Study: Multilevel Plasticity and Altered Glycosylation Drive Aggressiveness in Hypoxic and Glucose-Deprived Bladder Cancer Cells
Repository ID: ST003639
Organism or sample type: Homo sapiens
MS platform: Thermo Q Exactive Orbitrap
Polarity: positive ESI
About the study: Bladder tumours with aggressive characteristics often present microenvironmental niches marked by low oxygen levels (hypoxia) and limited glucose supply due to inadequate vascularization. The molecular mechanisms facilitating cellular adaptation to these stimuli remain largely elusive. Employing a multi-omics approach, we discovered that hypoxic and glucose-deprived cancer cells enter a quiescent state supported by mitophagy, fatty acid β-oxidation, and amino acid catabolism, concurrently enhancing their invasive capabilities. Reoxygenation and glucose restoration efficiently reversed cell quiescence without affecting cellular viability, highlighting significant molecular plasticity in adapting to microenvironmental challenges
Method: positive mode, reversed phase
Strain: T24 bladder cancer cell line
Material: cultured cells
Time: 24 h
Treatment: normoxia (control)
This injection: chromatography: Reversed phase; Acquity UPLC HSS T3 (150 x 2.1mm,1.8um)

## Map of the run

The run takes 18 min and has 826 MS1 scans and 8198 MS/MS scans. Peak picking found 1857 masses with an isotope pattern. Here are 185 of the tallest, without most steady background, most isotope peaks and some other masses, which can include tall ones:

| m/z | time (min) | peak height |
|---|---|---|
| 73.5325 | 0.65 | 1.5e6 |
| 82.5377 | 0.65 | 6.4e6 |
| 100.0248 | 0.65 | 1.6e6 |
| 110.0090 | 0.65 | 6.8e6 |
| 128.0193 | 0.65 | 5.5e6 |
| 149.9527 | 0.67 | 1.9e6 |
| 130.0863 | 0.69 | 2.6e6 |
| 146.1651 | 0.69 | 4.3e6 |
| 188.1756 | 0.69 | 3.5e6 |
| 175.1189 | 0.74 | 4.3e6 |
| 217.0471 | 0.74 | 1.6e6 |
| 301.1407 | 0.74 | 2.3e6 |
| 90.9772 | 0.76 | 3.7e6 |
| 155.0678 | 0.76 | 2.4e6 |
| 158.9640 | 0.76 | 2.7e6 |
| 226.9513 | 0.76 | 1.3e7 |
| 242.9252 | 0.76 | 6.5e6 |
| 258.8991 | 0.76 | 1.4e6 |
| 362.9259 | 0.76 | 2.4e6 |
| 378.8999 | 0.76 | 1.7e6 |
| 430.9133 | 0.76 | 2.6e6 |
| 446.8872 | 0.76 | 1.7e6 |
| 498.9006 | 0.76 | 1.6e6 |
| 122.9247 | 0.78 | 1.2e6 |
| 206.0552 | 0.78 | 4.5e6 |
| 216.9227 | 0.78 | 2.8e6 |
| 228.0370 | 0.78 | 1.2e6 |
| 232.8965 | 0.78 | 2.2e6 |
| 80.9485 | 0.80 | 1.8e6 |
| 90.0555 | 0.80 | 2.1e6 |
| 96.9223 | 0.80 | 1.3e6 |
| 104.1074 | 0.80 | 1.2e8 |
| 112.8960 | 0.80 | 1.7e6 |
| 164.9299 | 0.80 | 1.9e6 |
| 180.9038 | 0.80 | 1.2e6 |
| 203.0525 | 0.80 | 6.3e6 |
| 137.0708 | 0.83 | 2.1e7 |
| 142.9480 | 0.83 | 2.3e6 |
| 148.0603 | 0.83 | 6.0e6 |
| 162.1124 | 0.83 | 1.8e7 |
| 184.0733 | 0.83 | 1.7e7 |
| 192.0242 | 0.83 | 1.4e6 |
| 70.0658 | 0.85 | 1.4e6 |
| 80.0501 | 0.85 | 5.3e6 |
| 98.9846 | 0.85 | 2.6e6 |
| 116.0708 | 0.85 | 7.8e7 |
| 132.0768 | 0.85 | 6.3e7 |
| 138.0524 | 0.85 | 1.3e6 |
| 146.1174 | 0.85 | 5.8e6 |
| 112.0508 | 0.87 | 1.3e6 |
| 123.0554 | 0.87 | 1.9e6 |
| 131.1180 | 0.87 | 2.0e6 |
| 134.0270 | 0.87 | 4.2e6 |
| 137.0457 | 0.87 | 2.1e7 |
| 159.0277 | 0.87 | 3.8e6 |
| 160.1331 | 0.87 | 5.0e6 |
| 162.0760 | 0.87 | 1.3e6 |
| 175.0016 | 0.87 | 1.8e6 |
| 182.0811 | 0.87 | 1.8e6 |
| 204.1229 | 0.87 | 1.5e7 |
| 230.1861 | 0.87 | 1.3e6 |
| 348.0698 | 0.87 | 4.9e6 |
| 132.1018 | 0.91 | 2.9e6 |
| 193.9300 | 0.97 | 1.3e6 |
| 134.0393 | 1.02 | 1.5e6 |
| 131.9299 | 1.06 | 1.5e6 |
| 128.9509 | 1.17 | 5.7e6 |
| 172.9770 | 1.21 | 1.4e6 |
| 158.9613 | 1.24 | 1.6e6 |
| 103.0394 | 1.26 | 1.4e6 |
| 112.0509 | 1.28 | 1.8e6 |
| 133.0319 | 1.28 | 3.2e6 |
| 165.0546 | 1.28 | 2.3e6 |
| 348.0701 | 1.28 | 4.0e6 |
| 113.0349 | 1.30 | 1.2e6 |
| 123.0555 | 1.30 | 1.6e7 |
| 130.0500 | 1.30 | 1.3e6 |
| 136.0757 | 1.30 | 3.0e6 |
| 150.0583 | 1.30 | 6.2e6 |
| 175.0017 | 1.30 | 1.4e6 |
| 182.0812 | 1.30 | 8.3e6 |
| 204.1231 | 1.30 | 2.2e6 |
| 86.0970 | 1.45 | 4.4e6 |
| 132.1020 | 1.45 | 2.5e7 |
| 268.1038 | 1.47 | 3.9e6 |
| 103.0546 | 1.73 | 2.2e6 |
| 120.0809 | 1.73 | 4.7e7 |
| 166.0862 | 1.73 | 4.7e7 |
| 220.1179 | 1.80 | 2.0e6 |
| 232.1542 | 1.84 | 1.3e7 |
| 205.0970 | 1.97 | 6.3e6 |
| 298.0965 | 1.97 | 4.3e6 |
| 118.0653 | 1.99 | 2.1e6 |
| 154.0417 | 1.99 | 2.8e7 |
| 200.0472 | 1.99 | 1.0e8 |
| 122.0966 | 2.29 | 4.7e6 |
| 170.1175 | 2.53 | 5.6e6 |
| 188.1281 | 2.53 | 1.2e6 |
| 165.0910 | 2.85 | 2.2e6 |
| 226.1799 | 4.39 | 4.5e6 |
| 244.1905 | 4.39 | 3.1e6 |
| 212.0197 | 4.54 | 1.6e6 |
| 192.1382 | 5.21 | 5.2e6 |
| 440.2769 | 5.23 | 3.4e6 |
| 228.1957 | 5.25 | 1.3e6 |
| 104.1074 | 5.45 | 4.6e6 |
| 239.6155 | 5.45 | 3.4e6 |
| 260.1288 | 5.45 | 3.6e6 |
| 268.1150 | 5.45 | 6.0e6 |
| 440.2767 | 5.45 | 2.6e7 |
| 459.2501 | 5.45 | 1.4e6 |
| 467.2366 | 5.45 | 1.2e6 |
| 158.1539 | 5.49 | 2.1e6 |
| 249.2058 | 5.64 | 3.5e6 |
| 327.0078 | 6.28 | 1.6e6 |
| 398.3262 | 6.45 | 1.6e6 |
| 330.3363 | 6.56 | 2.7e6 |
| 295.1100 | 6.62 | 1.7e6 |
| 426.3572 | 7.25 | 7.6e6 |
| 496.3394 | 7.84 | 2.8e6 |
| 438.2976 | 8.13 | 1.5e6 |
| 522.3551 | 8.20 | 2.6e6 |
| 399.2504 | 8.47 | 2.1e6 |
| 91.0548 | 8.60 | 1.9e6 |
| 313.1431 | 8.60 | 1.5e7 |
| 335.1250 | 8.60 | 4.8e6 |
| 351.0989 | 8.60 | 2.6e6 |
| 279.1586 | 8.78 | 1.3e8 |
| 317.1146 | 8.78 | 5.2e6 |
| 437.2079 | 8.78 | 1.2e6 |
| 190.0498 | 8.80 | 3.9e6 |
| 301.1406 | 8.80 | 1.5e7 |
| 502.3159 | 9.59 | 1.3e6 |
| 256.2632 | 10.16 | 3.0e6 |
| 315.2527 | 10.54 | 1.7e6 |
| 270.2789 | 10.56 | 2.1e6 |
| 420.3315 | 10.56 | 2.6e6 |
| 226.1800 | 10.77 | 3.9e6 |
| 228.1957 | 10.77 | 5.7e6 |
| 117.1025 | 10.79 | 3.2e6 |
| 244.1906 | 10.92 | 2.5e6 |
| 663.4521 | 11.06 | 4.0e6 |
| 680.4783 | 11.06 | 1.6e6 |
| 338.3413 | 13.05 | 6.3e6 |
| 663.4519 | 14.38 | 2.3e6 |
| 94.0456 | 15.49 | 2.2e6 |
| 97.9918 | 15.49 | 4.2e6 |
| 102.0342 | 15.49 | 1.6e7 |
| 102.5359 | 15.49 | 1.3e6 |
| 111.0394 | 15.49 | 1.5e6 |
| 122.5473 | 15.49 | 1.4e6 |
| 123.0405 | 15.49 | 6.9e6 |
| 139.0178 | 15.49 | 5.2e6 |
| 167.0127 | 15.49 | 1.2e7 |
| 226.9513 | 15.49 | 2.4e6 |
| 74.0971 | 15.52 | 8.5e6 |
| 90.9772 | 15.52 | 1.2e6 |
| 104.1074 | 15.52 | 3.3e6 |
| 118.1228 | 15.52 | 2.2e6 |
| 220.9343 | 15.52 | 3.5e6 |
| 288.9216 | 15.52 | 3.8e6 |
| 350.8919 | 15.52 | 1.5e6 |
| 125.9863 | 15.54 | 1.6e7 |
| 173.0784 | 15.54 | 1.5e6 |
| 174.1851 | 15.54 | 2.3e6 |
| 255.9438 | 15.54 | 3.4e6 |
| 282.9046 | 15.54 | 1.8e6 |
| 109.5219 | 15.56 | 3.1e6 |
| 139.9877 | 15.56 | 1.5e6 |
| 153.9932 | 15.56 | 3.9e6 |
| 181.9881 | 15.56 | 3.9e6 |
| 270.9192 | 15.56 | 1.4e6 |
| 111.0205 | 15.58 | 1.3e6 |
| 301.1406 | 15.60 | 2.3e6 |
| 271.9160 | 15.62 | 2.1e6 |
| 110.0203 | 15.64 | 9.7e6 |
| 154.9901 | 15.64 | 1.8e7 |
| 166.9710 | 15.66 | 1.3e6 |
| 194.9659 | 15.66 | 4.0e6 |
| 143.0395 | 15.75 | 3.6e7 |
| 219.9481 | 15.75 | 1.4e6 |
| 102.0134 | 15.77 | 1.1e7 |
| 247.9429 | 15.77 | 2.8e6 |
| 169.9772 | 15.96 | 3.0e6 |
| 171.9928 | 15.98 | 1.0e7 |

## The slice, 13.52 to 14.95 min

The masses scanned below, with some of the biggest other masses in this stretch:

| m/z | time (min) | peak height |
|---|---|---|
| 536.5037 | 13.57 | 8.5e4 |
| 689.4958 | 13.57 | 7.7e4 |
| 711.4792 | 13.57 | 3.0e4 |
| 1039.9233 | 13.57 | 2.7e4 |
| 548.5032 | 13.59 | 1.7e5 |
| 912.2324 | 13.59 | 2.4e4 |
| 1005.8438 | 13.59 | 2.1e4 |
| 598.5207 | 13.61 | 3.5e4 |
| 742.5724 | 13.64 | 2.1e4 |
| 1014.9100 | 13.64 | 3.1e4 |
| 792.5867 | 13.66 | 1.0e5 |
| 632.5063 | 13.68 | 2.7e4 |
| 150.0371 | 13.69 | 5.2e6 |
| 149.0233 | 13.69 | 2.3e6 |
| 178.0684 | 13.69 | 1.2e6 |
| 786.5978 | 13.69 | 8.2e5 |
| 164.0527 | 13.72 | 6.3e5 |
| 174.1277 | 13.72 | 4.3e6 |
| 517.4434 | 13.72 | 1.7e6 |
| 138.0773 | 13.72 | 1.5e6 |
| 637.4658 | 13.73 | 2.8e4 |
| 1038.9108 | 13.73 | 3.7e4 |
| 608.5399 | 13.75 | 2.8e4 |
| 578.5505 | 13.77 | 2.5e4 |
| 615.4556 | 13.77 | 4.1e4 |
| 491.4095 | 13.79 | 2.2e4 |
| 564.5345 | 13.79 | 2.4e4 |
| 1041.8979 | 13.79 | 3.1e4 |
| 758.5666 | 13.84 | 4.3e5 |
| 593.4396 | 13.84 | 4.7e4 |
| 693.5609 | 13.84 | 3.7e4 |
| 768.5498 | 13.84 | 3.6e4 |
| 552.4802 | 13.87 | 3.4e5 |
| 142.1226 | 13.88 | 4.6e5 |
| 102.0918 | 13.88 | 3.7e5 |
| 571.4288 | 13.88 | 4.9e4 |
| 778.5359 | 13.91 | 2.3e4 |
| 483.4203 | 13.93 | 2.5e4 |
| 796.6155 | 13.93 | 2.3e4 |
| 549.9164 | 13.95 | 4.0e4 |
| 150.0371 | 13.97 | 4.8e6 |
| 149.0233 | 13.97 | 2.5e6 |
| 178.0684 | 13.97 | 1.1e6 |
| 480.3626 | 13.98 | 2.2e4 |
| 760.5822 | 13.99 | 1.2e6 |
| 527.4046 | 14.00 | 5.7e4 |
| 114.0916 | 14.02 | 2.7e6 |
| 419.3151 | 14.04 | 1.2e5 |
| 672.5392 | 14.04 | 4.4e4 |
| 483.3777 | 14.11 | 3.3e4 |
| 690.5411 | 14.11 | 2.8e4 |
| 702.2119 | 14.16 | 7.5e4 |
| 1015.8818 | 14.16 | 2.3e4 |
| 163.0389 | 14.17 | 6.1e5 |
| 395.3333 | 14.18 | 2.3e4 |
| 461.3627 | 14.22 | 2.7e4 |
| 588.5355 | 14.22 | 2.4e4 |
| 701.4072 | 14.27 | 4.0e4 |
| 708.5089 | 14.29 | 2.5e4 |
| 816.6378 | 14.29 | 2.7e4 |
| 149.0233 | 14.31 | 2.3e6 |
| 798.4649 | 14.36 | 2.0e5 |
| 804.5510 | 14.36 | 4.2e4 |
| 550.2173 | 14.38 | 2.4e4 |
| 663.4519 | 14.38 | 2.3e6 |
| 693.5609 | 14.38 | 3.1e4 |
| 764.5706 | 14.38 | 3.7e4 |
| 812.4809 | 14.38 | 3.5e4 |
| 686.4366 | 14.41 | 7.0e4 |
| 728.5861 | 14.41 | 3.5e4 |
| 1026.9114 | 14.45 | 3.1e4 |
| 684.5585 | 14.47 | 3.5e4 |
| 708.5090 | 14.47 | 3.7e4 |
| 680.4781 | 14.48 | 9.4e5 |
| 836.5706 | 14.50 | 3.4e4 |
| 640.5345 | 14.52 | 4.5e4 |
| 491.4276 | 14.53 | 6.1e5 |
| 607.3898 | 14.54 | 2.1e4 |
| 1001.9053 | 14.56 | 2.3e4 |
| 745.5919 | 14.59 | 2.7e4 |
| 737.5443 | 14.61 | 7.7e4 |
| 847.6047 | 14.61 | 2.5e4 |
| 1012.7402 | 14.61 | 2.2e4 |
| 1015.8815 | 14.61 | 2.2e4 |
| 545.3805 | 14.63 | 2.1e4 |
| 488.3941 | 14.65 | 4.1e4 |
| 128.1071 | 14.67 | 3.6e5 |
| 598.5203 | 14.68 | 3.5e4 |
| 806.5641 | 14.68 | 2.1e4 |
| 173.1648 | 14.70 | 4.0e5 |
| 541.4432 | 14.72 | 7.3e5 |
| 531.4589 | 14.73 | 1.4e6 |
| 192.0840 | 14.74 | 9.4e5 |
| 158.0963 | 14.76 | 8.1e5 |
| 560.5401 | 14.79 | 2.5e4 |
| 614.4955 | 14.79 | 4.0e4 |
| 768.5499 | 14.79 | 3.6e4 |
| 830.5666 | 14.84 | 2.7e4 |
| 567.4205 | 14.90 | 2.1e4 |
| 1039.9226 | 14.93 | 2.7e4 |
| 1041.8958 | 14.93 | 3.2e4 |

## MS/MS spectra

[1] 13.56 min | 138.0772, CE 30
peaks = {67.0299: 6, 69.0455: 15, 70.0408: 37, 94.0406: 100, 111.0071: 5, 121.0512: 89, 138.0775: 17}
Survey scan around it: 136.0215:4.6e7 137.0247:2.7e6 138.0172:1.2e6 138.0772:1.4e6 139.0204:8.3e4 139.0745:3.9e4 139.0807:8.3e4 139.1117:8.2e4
C5H8N5+; most likely C5H7N5 as [M+H]+. No structure assigned. Confidence 0.73.
Peak formulas, by exact mass:
67.0299 = C3H3N2+ (C2H5N3 lost)
69.0455 = C3H5N2+ (C2H3N3 lost)
94.0406 = C4H4N3+ (CH4N2 lost)
121.0512 = C5H5N4+ (NH3 lost)
138.0775 = C5H8N5+ (precursor)

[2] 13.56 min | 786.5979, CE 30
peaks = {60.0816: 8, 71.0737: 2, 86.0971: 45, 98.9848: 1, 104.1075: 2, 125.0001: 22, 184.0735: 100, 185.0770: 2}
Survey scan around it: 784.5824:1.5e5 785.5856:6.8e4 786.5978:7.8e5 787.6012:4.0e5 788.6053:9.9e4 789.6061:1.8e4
[M+H]+ of PC 36:2, C44H84NO8P (rule-based lipid annotation).
Peak formulas, by exact mass:
60.0816 = C3H10N+
86.0971 = C5H12N+
125.0001 = C2H6O4P+
184.0735 = C5H15NO4P+

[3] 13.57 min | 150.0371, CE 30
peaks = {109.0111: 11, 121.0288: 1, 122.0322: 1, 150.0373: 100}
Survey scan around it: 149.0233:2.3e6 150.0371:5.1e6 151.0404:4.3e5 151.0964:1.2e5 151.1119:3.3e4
The ion is C8H8NS+. Confidence 1.00.
Peak formulas, by exact mass:
109.0111 = C6H5S+ (C2H3N lost)
150.0373 = C8H8NS+ (precursor)

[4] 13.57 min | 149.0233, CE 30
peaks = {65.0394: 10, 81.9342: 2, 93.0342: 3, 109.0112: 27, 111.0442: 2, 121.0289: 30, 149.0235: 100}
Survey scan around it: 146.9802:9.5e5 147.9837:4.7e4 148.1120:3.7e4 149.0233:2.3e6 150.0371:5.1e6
The ion is C8H5O3+. Confidence 0.99.
Peak formulas, by exact mass:
65.0394 = C5H5+ (C3O3 lost)
93.0342 = C6H5O+ (C2O2 lost)
121.0289 = C7H5O2+ (CO lost)
149.0235 = C8H5O3+ (precursor)

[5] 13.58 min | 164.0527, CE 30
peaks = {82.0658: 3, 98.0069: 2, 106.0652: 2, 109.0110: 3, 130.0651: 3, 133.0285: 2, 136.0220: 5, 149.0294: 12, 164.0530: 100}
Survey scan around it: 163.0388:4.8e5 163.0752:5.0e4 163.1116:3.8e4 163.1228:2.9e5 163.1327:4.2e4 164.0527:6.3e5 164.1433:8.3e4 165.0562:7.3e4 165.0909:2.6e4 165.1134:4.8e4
C9H10NS+; most likely C9H9NS as [M+H]+. No structure assigned. Confidence 0.85.
Structure candidates for C9H9NS [M+H]+, most likely first:
21% 2-ethyl-1,3-benzothiazole, CCc1nc2ccccc2s1
79% not listed
Peak formulas, by exact mass:
82.0658 = C5H8N+ (C4H2S lost)
98.0069 = C4H4NS+ (C5H6 lost)
106.0652 = C7H8N+ (C2H2S lost)
109.0110 = C6H5S+ (C3H5N lost)
130.0651 = C9H8N+ (H2S lost)
136.0220 = C7H6NS+ (C2H4 lost)
149.0294 = C8H7NS+•
164.0530 = C9H10NS+ (precursor)

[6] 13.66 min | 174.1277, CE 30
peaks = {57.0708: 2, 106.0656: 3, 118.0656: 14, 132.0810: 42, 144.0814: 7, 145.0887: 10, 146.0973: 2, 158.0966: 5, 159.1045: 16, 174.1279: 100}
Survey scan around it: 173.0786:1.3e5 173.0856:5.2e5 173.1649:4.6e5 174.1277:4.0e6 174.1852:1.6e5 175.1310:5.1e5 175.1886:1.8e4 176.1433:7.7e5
C12H15N, seen as [M+H]+. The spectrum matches 2,2,4-Trimethyl-1,2-dihydroquinoline, CC1(C)C=C(C)c2ccccc2N1 (MSI level 2).
Peak formulas, by exact mass:
118.0656 = C8H8N+ (C4H8 lost)
132.0810 = C9H10N+ (C3H6 lost)
144.0814 = C10H10N+ (C2H6 lost)
145.0887 = C10H11N+•
158.0966 = C11H12N+ (CH4 lost)
159.1045 = C11H13N+•
174.1279 = C12H16N+ (precursor)

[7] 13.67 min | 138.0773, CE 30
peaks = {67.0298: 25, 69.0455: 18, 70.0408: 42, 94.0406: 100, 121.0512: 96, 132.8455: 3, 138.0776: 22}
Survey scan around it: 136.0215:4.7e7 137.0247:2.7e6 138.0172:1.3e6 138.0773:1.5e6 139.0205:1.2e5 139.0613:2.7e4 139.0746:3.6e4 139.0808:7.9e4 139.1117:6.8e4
C5H8N5+; most likely C5H7N5 as [M+H]+. No structure assigned. Confidence 0.73.
Peak formulas, by exact mass:
67.0298 = C3H3N2+ (C2H5N3 lost)
69.0455 = C3H5N2+ (C2H3N3 lost)
94.0406 = C4H4N3+ (CH4N2 lost)
121.0512 = C5H5N4+ (NH3 lost)
138.0776 = C5H8N5+ (precursor)

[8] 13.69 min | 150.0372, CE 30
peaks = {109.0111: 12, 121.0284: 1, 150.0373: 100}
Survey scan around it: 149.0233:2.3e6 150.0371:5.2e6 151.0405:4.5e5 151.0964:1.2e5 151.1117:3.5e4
The ion is C8H8NS+. Confidence 1.00. Likely class: Benzothiazoles.
Peak formulas, by exact mass:
109.0111 = C6H5S+ (C2H3N lost)
150.0373 = C8H8NS+ (precursor)

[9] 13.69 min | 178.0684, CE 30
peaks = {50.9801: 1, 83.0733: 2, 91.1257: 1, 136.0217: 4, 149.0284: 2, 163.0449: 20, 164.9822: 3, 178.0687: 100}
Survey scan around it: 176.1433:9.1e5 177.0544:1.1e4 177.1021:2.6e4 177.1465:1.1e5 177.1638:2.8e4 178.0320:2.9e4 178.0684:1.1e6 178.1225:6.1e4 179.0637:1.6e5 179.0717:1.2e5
C10H12NS+; most likely C10H11NS as [M+H]+. No structure assigned. Confidence 0.93.
Structure candidates for C10H11NS [M+H]+, most likely first:
7% 2-propan-2-yl-1,3-benzothiazole, CC(C)c1nc2ccccc2s1
4% 2-propan-2-ylthieno[2,3-b]pyridine, CC(C)c1cc2cccnc2s1
89% not listed
Peak formulas, by exact mass:
136.0217 = C7H6NS+ (C3H6 lost)
163.0449 = C9H9NS+•
178.0687 = C10H12NS+ (precursor)

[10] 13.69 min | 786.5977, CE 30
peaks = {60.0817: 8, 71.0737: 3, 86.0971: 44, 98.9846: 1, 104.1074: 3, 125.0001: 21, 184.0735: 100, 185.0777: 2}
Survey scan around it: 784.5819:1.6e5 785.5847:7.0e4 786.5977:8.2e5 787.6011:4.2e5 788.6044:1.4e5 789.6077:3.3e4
phosphatidylcholine; PC 36:2; C44H84NO8P; [M+H]+.
Peak formulas, by exact mass:
60.0817 = C3H10N+
86.0971 = C5H12N+
125.0001 = C2H6O4P+
184.0735 = C5H15NO4P+

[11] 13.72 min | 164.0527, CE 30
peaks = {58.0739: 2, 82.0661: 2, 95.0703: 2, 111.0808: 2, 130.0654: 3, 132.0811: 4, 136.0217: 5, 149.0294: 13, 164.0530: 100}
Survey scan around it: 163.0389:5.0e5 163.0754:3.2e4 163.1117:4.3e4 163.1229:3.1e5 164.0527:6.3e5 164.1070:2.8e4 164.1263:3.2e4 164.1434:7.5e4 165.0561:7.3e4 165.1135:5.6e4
C9H10NS+; most likely C9H9NS as [M+H]+. No structure assigned. Confidence 0.82.
Structure candidates for C9H9NS [M+H]+, most likely first:
43% 2-ethyl-1,3-benzothiazole, CCc1nc2ccccc2s1
57% not listed
Peak formulas, by exact mass:
82.0661 = C5H8N+ (C4H2S lost)
130.0654 = C9H8N+ (H2S lost)
132.0811 = C9H10N+ (S lost)
136.0217 = C7H6NS+ (C2H4 lost)
149.0294 = C8H7NS+•
164.0530 = C9H10NS+ (precursor)

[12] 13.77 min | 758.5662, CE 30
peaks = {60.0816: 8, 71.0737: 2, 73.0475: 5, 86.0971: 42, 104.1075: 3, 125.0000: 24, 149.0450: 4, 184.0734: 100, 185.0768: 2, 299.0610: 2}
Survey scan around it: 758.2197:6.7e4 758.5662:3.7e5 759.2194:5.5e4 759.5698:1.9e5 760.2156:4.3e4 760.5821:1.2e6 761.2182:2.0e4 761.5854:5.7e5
Fragments are those of a phosphatidylcholine. Mass fits PC 34:2, C42H80NO8P, as [M+H]+.
Peak formulas, by exact mass:
60.0816 = C3H10N+
86.0971 = C5H12N+
125.0000 = C2H6O4P+
184.0734 = C5H15NO4P+

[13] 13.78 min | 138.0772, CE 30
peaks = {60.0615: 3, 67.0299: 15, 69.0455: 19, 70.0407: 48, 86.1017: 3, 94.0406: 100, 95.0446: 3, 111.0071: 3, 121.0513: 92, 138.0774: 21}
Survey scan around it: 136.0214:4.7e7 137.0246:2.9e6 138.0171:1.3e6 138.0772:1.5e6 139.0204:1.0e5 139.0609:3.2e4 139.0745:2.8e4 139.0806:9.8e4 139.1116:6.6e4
C5H8N5+; most likely C5H7N5 as [M+H]+. No structure assigned. Confidence 0.73.
Peak formulas, by exact mass:
67.0299 = C3H3N2+ (C2H5N3 lost)
69.0455 = C3H5N2+ (C2H3N3 lost)
94.0406 = C4H4N3+ (CH4N2 lost)
121.0513 = C5H5N4+ (NH3 lost)
138.0774 = C5H8N5+ (precursor)

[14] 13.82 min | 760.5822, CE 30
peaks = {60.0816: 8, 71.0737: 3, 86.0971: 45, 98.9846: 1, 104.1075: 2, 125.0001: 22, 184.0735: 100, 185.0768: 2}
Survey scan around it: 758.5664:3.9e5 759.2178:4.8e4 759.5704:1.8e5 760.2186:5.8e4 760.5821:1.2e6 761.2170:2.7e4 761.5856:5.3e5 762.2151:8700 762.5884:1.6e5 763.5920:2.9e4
Fragments are those of a phosphatidylcholine. Mass fits PC 34:1, C42H82NO8P, as [M+H]+. Only the total of carbons and double bonds is known.
Peak formulas, by exact mass:
60.0816 = C3H10N+
86.0971 = C5H12N+
125.0001 = C2H6O4P+
184.0735 = C5H15NO4P+

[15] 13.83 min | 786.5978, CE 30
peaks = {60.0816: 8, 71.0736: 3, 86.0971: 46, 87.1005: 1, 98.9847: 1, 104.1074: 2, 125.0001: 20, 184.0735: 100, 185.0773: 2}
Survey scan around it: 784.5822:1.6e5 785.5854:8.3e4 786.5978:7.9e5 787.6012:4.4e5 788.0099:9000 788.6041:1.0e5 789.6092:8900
Level 3: PC 36:2 | C44H84NO8P | [M+H]+.
Peak formulas, by exact mass:
60.0816 = C3H10N+
86.0971 = C5H12N+
125.0001 = C2H6O4P+
184.0735 = C5H15NO4P+

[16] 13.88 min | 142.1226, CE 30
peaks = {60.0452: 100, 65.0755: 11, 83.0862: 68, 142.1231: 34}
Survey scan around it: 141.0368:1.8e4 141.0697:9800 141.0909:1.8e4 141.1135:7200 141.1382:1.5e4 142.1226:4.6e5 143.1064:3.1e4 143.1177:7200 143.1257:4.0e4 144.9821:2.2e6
The ion is C8H16NO+. Confidence 0.98.
Structure candidates for C8H15NO [M+H]+, most likely first:
47% N-Cyclohexylacetamide, CC(=O)NC1CCCCC1
53% not listed
Peak formulas, by exact mass:
60.0452 = C2H6NO+ (C6H10 lost)
83.0862 = C6H11+ (C2H5NO lost)
142.1231 = C8H16NO+ (precursor)

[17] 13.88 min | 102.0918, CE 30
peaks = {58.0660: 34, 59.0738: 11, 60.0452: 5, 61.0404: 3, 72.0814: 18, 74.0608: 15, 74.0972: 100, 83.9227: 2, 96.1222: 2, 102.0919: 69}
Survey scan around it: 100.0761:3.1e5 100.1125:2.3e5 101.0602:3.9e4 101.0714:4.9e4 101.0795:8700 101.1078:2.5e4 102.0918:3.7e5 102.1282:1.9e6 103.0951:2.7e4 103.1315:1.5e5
The ion is C5H12NO+. Confidence 0.94.
Peak formulas, by exact mass:
58.0660 = C3H8N+ (C2H4O lost)
60.0452 = C2H6NO+ (C3H6 lost)
72.0814 = C4H10N+ (CH2O lost)
74.0608 = C3H8NO+ (C2H4 lost)
74.0972 = C4H12N+ (CO lost)
102.0919 = C5H12NO+ (precursor)

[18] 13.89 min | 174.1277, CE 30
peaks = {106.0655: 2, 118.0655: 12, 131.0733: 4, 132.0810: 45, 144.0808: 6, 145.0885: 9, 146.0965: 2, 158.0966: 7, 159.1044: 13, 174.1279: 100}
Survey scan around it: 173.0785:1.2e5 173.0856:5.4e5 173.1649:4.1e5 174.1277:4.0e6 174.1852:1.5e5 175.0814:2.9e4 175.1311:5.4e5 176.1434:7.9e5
Putatively 2,2,4-Trimethyl-1,2-dihydroquinoline (C12H15N, [M+H]+): CC1=CC(C)(C)Nc2ccccc21.
Peak formulas, by exact mass:
118.0655 = C8H8N+ (C4H8 lost)
132.0810 = C9H10N+ (C3H6 lost)
144.0808 = C10H10N+ (C2H6 lost)
145.0885 = C10H11N+•
158.0966 = C11H12N+ (CH4 lost)
159.1044 = C11H13N+•
174.1279 = C12H16N+ (precursor)

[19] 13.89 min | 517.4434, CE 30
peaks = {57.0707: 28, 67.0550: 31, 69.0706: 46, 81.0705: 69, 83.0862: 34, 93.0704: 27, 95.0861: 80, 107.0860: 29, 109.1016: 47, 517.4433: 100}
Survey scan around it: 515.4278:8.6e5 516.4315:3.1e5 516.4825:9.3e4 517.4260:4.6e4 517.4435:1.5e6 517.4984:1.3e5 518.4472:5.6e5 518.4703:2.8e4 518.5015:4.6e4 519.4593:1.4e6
C34H61OS+ fits the precursor's mass; [M+H]+ of C34H60OS. Structure not assigned.
Peak formulas, by exact mass:
57.0707 = C4H9+
67.0550 = C5H7+
69.0706 = C5H9+
81.0705 = C6H9+
83.0862 = C6H11+
93.0704 = C7H9+
95.0861 = C7H11+
107.0860 = C8H11+
109.1016 = C8H13+
517.4433 = C34H61OS+ (precursor)

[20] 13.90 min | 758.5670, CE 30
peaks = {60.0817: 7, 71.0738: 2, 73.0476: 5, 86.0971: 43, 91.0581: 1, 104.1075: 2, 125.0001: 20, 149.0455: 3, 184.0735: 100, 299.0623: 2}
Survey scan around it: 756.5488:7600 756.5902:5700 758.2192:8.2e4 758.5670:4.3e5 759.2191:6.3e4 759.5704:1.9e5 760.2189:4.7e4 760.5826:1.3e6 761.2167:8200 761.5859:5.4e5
Level 3: PC 34:2 | C42H80NO8P | [M+H]+.
Peak formulas, by exact mass:
60.0817 = C3H10N+
86.0971 = C5H12N+
125.0001 = C2H6O4P+
184.0735 = C5H15NO4P+

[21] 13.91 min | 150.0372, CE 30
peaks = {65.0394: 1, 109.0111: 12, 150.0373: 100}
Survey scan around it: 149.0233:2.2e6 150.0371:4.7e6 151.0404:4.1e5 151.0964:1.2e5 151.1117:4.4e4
The ion is C8H8NS+. Confidence 1.00.
Peak formulas, by exact mass:
65.0394 = C5H5+ (C3H3NS lost)
109.0111 = C6H5S+ (C2H3N lost)
150.0373 = C8H8NS+ (precursor)

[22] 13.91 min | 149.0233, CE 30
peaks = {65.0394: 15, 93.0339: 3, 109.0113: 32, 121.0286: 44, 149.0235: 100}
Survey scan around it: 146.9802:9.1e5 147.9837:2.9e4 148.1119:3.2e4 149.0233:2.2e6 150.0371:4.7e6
The ion is C8H5O3+. Possibly formed in the source. Confidence 1.00.
Peak formulas, by exact mass:
65.0394 = C5H5+ (C3O3 lost)
93.0339 = C6H5O+ (C2O2 lost)
121.0286 = C7H5O2+ (CO lost)
149.0235 = C8H5O3+ (precursor)

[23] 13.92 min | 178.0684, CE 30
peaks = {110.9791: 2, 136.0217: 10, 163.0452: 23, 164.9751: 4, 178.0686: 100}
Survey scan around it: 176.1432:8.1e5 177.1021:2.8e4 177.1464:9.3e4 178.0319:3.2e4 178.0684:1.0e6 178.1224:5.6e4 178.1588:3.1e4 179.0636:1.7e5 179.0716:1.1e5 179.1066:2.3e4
C10H12NS+; most likely C10H11NS as [M+H]+. No structure assigned. Confidence 0.95.
Structure candidates for C10H11NS [M+H]+, most likely first:
7% 2-propan-2-yl-1,3-benzothiazole, CC(C)c1nc2ccccc2s1
4% 2-propan-2-ylthieno[2,3-b]pyridine, CC(C)c1cc2cccnc2s1
89% not listed
Peak formulas, by exact mass:
136.0217 = C7H6NS+ (C3H6 lost)
163.0452 = C9H9NS+•
178.0686 = C10H12NS+ (precursor)

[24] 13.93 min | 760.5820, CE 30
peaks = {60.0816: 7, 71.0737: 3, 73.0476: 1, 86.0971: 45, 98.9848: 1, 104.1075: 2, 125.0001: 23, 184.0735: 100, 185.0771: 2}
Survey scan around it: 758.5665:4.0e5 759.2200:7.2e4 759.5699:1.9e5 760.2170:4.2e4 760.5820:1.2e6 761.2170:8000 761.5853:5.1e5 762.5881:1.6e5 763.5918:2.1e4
PC 34:1, C42H82NO8P, [M+H]+; phosphatidylcholine by its class-specific fragments.
Peak formulas, by exact mass:
60.0816 = C3H10N+
86.0971 = C5H12N+
125.0001 = C2H6O4P+
184.0735 = C5H15NO4P+

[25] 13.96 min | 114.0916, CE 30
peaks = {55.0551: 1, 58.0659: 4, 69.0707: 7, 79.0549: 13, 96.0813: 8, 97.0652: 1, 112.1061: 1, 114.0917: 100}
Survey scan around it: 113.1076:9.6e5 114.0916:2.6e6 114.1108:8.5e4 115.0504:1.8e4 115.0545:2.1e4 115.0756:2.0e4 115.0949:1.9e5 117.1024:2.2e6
The ion is C6H12NO+. Confidence 1.00.
Peak formulas, by exact mass:
55.0551 = C4H7+ (C2H5NO lost)
58.0659 = C3H8N+ (C3H4O lost)
69.0707 = C5H9+ (CH3NO lost)
79.0549 = C6H7+ (H2O + NH3 lost)
96.0813 = C6H10N+ (H2O lost)
97.0652 = C6H9O+ (NH3 lost)
114.0917 = C6H12NO+ (precursor)

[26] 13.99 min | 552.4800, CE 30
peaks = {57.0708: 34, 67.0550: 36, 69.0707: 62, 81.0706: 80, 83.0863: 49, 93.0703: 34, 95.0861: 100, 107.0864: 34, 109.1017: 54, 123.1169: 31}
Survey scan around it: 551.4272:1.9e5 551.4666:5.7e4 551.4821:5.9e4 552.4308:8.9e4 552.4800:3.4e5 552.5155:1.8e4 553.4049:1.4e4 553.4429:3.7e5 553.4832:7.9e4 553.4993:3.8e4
Low-mass fragments fit 123.1169 C9H15+, 109.1017 C8H13+, 107.0864 C8H11+, 95.0861 C7H11+, 93.0703 C7H9+, 83.0863 C6H11+, 81.0706 C6H9+, 69.0707 C5H9+, 67.0550 C5H7+, 57.0708 C4H9+. Formula candidates: C34H66NO2S+ 0.44.

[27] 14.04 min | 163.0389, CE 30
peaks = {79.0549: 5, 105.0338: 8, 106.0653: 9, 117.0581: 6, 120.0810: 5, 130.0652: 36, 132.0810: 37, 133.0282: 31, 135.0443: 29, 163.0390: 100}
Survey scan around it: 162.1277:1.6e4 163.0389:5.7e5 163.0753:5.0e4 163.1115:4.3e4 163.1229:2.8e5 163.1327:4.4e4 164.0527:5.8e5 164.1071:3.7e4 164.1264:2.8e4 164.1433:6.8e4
Precursor loses CO to 135.0443, CH2O to 133.0282. Low-mass fragments fit 79.0549 C6H7+.

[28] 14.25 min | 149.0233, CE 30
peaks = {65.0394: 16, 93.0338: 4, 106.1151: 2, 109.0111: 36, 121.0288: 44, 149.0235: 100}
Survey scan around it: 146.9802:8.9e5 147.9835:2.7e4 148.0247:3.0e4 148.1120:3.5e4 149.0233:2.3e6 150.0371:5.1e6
The ion is C8H5O3+. Possibly formed in the source. Confidence 1.00.
Peak formulas, by exact mass:
65.0394 = C5H5+ (C3O3 lost)
93.0338 = C6H5O+ (C2O2 lost)
121.0288 = C7H5O2+ (CO lost)
149.0235 = C8H5O3+ (precursor)

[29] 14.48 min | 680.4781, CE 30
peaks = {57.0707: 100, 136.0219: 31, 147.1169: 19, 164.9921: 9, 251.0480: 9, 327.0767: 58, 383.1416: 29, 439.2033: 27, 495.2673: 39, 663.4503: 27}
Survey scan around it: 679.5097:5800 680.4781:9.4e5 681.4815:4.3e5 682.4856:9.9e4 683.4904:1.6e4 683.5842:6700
The ion is C42H67NO4P+. Another ion of the same compound would help confirm this. Confidence 0.95.
Peak formulas, by exact mass:
57.0707 = C4H9+
147.1169 = C11H15+
251.0480 = C12H12O4P+
383.1416 = C22H24O4P+
439.2033 = C26H32O4P+
495.2673 = C30H40O4P+

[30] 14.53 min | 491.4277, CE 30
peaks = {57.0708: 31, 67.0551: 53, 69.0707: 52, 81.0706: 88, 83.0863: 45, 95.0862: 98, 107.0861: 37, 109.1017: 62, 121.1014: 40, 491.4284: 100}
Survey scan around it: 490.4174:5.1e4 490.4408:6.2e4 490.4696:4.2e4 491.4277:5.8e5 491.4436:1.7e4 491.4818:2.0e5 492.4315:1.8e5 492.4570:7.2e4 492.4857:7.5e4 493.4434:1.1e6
Low-mass fragments fit 121.1014 C9H13+, 109.1017 C8H13+, 107.0861 C8H11+, 95.0862 C7H11+, 83.0863 C6H11+, 81.0706 C6H9+, 69.0707 C5H9+, 67.0551 C5H7+, 57.0708 C4H9+. Formula candidates: C32H59OS+ 0.42.

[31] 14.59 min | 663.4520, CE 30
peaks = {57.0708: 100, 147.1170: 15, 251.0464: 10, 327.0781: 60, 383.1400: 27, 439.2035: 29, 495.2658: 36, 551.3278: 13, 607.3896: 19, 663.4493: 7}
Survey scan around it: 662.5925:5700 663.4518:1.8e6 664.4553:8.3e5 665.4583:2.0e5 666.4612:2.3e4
Low-mass fragments fit 147.1170 C11H15+, 57.0708 C4H9+. Formula candidates: C44H59N2O3+ 0.41. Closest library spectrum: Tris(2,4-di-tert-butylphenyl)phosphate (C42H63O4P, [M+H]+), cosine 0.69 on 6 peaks; too weak to name it.

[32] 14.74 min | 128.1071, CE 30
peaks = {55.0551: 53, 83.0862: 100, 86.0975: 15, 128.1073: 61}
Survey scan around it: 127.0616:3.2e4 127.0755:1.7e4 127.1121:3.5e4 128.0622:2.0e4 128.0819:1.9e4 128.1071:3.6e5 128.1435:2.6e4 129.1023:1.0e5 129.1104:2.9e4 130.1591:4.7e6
[M+H]+ of C7H13NO; best candidate, uncertain: N-Cyclohexylformamide, O=CNC1CCCCC1. Confidence 0.54.
Structure candidates for C7H13NO [M+H]+, most likely first:
54% N-Cyclohexylformamide, O=CNC1CCCCC1
4% Cyclohexanecarboxamide, NC(=O)C1CCCCC1
42% not listed
Peak formulas, by exact mass:
55.0551 = C4H7+ (C3H7NO lost)
83.0862 = C6H11+ (CH3NO lost)
86.0975 = C5H12N+ (C2H2O lost)
128.1073 = C7H14NO+ (precursor)

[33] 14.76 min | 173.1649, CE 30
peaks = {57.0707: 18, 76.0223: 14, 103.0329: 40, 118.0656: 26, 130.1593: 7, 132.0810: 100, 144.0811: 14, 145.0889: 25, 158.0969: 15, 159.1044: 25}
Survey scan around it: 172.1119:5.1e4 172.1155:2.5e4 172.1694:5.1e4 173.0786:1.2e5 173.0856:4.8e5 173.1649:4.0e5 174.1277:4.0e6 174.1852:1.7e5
Low-mass fragments fit 130.1593 C8H20N+, 57.0707 C4H9+. The spectrum may be mixed.

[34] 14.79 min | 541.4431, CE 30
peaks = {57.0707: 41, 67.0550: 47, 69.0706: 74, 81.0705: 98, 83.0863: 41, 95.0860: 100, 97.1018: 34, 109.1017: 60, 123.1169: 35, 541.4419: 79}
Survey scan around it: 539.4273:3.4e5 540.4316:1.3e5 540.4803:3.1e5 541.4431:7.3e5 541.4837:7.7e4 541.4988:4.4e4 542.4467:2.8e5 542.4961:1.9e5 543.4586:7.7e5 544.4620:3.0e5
Low-mass fragments fit 123.1169 C9H15+, 109.1017 C8H13+, 97.1018 C7H13+, 95.0860 C7H11+, 83.0863 C6H11+, 81.0705 C6H9+, 69.0706 C5H9+, 67.0550 C5H7+, 57.0707 C4H9+.

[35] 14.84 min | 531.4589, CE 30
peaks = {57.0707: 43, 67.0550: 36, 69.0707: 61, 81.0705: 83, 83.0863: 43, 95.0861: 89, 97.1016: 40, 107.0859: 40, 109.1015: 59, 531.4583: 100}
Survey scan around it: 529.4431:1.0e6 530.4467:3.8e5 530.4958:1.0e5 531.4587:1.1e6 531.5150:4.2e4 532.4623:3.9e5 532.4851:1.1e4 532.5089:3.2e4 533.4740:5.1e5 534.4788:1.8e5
Low-mass fragments fit 109.1015 C8H13+, 107.0859 C8H11+, 97.1016 C7H13+, 95.0861 C7H11+, 83.0863 C6H11+, 81.0705 C6H9+, 69.0707 C5H9+, 67.0550 C5H7+, 57.0707 C4H9+.

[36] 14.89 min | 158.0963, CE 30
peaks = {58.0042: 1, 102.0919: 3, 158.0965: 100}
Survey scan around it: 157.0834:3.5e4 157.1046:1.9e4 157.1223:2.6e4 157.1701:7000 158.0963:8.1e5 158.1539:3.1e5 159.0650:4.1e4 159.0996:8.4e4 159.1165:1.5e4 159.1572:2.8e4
Tentative composition C11H12N+. A better scan would help confirm this.

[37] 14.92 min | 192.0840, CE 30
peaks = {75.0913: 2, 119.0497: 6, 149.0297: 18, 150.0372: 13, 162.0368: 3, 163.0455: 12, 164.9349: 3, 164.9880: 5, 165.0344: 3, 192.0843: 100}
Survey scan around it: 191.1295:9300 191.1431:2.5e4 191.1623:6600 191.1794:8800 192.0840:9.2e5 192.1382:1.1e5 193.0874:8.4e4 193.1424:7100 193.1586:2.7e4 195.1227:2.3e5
The ion is C11H14NS+. A better scan would help confirm this. Confidence 0.97.
Peak formulas, by exact mass:
149.0297 = C8H7NS+•
150.0372 = C8H8NS+ (C3H6 lost)
163.0455 = C9H9NS+•
192.0843 = C11H14NS+ (precursor)

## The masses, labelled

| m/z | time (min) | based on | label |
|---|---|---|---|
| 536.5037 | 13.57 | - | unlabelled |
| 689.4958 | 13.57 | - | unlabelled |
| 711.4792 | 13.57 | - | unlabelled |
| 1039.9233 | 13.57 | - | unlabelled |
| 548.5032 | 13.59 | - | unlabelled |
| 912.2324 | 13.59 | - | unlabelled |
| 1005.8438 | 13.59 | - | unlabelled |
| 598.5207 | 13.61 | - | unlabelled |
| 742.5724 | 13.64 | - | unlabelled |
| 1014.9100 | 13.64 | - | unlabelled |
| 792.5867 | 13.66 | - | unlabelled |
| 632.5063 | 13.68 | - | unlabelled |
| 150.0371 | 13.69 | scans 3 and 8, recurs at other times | C8H8NS+ (perhaps background, or a peak's tail) |
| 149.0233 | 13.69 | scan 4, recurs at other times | C8H5O3+ (perhaps background, or a peak's tail) |
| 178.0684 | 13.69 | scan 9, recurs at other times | probably C10H11NS [M+H]+ (perhaps background, or a peak's tail) |
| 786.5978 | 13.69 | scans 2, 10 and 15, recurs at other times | PC 36:2, C44H84NO8P [M+H]+ (perhaps background, or a peak's tail) |
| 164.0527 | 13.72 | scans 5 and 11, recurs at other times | probably C9H9NS [M+H]+ (perhaps background, or a peak's tail) |
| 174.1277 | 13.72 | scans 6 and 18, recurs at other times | putatively 2,2,4-Trimethyl-1,2-dihydroquinoline, C12H15N [M+H]+, usually a lab contaminant (perhaps background, or a peak's tail) |
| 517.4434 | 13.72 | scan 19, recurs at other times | probably C34H60OS [M+H]+ (perhaps background, or a peak's tail) |
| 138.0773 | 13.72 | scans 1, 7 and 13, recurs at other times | probably C5H7N5 [M+H]+ (perhaps background, or a peak's tail) |
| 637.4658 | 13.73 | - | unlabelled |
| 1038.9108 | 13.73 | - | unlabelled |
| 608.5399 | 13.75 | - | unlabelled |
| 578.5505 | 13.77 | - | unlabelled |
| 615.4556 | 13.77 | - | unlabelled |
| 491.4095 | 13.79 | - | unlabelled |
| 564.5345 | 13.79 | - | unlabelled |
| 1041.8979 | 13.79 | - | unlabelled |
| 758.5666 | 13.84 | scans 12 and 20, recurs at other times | PC 34:2, C42H80NO8P [M+H]+ (perhaps background, or a peak's tail) |
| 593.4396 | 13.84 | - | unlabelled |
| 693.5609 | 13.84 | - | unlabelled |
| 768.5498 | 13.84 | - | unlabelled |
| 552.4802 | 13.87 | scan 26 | unlabelled |
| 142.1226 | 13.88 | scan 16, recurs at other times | C8H16NO+ (perhaps background, or a peak's tail) |
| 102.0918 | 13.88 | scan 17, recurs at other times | C5H12NO+ (perhaps background, or a peak's tail) |
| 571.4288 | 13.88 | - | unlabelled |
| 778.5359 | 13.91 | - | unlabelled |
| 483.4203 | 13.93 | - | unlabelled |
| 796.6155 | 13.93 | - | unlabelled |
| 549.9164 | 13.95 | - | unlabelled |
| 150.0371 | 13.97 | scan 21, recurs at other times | C8H8NS+ (perhaps background, or a peak's tail) |
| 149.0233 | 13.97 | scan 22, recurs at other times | C8H5O3+ (perhaps background, or a peak's tail) |
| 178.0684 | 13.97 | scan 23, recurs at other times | probably C10H11NS [M+H]+ (perhaps background, or a peak's tail) |
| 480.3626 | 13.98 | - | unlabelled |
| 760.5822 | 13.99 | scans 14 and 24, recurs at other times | PC 34:1, C42H82NO8P [M+H]+ (perhaps background, or a peak's tail) |
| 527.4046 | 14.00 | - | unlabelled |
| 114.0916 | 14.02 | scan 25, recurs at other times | C6H12NO+ (perhaps background, or a peak's tail) |
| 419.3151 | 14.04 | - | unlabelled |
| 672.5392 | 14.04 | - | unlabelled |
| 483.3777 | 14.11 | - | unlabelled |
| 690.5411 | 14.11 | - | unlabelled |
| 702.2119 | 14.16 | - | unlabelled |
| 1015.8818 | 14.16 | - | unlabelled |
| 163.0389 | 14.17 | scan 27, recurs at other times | unlabelled (perhaps background, or a peak's tail) |
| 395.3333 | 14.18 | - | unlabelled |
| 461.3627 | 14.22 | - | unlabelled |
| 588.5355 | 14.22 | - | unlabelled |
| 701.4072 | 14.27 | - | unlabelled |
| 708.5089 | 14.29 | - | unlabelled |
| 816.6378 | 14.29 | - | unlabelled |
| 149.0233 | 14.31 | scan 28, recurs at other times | C8H5O3+ (perhaps background, or a peak's tail) |
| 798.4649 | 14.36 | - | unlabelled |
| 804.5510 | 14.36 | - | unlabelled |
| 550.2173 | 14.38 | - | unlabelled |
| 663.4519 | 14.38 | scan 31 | unlabelled |
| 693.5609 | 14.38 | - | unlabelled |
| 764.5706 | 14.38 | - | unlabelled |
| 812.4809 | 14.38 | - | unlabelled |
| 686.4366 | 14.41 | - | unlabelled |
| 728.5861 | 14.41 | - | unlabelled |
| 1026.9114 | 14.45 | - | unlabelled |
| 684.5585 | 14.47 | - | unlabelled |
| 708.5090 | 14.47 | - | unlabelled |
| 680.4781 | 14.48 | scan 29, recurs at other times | probably C42H67NO4P+ (perhaps background, or a peak's tail) |
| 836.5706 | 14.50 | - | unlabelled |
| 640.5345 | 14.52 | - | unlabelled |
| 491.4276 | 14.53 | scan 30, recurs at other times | unlabelled (perhaps background, or a peak's tail) |
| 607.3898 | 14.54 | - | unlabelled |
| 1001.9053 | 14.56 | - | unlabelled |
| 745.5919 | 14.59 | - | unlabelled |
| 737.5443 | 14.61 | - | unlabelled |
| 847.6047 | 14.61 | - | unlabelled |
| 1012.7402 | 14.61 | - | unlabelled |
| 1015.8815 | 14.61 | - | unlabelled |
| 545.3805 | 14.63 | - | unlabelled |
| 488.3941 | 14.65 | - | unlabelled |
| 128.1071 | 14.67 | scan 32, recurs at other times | tentatively N-Cyclohexylformamide, C7H13NO [M+H]+ (perhaps background, or a peak's tail) |
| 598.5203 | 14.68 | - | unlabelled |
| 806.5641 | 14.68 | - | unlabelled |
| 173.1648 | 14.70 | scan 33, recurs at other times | unlabelled (perhaps background, or a peak's tail) |
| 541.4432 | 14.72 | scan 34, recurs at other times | unlabelled (perhaps background, or a peak's tail) |
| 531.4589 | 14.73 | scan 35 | unlabelled |
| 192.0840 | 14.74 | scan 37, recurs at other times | probably C11H14NS+ (perhaps background, or a peak's tail) |
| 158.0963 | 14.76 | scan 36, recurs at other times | tentatively C11H12N+ (perhaps background, or a peak's tail) |
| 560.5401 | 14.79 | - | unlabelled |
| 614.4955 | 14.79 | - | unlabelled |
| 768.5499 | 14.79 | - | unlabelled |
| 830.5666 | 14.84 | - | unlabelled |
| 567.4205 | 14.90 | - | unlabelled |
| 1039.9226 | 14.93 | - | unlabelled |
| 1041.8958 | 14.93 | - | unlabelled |